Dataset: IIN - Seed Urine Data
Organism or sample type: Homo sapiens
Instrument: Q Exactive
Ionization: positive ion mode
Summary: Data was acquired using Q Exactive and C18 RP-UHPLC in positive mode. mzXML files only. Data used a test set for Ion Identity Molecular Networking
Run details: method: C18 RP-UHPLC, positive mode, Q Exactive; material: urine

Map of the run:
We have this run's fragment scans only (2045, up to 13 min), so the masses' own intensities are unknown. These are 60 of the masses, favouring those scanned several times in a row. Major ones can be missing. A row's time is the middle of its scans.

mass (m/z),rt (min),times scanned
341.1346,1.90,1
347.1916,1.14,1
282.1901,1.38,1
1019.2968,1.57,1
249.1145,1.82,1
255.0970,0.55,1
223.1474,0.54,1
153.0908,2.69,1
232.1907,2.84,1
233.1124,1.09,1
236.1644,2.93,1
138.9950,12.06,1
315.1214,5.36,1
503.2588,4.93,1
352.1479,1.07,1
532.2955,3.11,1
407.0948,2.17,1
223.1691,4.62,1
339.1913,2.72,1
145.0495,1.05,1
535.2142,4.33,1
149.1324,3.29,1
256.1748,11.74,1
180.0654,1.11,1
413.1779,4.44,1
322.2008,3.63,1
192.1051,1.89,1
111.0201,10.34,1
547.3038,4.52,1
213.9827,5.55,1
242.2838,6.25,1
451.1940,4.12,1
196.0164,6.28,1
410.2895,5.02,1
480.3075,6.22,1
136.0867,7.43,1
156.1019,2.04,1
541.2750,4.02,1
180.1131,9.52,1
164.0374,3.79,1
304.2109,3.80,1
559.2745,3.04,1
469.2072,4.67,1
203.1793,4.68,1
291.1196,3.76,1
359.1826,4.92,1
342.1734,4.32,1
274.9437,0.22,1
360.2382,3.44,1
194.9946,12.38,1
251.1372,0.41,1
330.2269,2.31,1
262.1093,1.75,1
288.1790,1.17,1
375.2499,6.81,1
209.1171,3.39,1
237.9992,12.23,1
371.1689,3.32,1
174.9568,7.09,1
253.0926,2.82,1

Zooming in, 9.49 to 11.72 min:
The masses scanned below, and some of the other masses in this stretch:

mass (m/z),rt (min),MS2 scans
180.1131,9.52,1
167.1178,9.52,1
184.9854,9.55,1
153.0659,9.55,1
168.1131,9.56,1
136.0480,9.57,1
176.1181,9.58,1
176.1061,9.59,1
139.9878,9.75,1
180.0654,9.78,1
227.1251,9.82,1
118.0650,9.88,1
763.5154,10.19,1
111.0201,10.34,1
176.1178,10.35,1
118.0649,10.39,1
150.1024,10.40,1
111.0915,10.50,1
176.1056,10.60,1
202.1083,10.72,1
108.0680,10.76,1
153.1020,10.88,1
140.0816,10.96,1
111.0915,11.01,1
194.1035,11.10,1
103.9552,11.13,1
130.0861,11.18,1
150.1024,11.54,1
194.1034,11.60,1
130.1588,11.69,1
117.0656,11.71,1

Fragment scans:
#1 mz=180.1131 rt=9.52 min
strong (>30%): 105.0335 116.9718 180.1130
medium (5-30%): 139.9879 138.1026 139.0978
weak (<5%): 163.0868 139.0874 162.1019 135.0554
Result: C9H14N3O+; most likely C9H13N3O as [M+H]+. No structure assigned.
Peak formulas, by exact mass: m/z 180.1130 C9H14N3O+ precursor; m/z 163.0868 C9H11N2O+ (NH3 lost); m/z 162.1019 C9H12N3+ (H2O lost); m/z 139.0874 C7H11N2O+ (C2H3N lost); m/z 138.1026 C7H12N3+ (C2H2O lost); m/z 105.0335 C7H5O+ (C2H9N3 lost)

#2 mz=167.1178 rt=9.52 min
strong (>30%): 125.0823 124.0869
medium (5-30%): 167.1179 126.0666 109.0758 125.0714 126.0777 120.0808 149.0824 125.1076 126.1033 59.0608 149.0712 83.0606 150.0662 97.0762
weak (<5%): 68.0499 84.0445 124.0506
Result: Ion formula probably C9H15N2O+. This ion alone may not settle the call.

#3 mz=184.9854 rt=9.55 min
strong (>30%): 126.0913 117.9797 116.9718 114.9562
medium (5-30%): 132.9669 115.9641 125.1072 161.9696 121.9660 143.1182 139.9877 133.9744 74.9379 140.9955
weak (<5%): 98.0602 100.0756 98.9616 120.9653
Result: Reads as inorganic or metal-containing ion.

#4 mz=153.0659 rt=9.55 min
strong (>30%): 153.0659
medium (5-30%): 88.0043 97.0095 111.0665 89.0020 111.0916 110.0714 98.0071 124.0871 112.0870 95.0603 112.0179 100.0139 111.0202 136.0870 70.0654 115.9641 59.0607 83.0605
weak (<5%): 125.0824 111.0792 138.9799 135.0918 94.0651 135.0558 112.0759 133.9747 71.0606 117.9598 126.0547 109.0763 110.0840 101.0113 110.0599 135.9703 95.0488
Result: C7H9N2O2+; most likely C7H8N2O2 as [M+H]+. No structure assigned.

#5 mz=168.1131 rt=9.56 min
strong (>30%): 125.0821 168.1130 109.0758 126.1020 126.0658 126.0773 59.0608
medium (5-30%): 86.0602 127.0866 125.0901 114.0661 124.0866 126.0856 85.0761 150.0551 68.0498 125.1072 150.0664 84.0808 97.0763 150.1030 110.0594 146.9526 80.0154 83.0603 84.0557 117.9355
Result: The ion is C8H14N3O+.
Peak formulas, by exact mass: m/z 168.1130 C8H14N3O+ precursor; m/z 150.1030 C8H12N3+ (H2O lost); m/z 127.0866 C6H11N2O+ (C2H3N lost); m/z 126.1020 C6H12N3+ (C2H2O lost); m/z 126.0658 C5H8N3O+ (C3H6 lost); m/z 125.1072 C7H13N2+ (HNCO lost); m/z 124.0866 C6H10N3+ (C2H4O lost); m/z 114.0661 C4H8N3O+ (C4H6 lost); m/z 110.0594 C6H8NO+ (C2H6N2 lost); m/z 109.0758 C6H9N2+ (C2H5NO lost); m/z 97.0763 C5H9N2+ (C3H5NO lost); m/z 86.0602 C4H8NO+ (C4H6N2 lost); m/z 85.0761 C4H9N2+ (C4H5NO lost); m/z 84.0808 C5H10N+ (C3H4N2O lost); m/z 84.0557 C3H6N3+ (C5H8O lost); m/z 83.0603 C4H7N2+ (C4H7NO lost); m/z 68.0498 C4H6N+ (C4H8N2O lost); m/z 59.0608 C2H7N2+ (C6H7NO lost)

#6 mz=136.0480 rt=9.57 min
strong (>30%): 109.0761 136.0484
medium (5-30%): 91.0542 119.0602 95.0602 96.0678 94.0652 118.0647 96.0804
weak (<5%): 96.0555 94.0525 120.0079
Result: No confident match or formula.

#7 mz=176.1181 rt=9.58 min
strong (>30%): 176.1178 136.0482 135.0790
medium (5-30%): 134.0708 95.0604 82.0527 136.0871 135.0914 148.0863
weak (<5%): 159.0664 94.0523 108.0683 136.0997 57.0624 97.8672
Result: Ion formula probably C10H14N3+.
Peak formulas, by exact mass: m/z 176.1178 C10H14N3+ precursor; m/z 148.0863 C8H10N3+ (C2H4 lost); m/z 136.0871 C7H10N3+ (C3H4 lost); m/z 135.0914 C8H11N2+ (C2H3N lost); m/z 135.0790 C7H9N3+•; m/z 134.0708 C7H8N3+ (C3H6 lost); m/z 95.0604 C5H7N2+ (C5H7N lost)

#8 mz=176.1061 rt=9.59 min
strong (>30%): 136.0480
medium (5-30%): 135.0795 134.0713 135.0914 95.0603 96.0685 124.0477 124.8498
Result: Small ions: 135.0914 C8H11N2+, 134.0713 C7H8N3+.

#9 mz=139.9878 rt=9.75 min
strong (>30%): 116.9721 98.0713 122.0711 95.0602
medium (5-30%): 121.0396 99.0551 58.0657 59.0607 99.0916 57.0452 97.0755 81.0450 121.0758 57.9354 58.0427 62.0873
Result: Unknown.

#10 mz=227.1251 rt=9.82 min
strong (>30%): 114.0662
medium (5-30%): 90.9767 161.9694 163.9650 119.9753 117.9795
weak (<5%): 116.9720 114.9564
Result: Reads as inorganic or metal-containing ion.

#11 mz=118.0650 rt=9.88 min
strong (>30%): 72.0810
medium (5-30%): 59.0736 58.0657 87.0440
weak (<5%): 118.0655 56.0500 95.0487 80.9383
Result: The ion is C8H8N+. A better scan would help confirm this.

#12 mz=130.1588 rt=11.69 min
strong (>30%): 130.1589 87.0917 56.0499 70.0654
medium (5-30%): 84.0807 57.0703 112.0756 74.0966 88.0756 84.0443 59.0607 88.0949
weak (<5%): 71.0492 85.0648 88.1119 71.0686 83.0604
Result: The ion is C8H20N+.

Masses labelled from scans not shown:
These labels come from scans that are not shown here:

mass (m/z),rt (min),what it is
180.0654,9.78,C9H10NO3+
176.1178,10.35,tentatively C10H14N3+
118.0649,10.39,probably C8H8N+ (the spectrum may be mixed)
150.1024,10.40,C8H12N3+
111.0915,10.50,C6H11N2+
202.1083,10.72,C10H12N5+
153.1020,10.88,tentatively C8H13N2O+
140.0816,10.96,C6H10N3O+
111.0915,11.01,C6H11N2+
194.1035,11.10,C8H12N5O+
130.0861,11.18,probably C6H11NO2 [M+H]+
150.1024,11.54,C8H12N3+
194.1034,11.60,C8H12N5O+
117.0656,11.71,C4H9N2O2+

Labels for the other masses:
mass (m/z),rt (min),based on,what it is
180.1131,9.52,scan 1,probably C9H13N3O [M+H]+
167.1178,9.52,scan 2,tentatively C9H15N2O+
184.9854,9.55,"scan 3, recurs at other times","probably an inorganic or metal-containing ion (perhaps background, or a peak's tail)"
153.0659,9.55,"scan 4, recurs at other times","probably C7H8N2O2 [M+H]+ (perhaps background, or a peak's tail)"
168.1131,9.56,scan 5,C8H14N3O+
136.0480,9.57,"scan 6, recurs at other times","unknown (perhaps background, or a peak's tail)"
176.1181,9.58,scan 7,tentatively C10H14N3+
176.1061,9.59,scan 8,unknown
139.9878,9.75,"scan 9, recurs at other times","unknown (perhaps background, or a peak's tail)"
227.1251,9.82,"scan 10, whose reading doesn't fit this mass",unknown
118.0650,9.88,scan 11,probably C8H8N+
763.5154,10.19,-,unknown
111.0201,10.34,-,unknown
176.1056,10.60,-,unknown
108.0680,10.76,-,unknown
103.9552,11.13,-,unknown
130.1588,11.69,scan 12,probably C8H20N+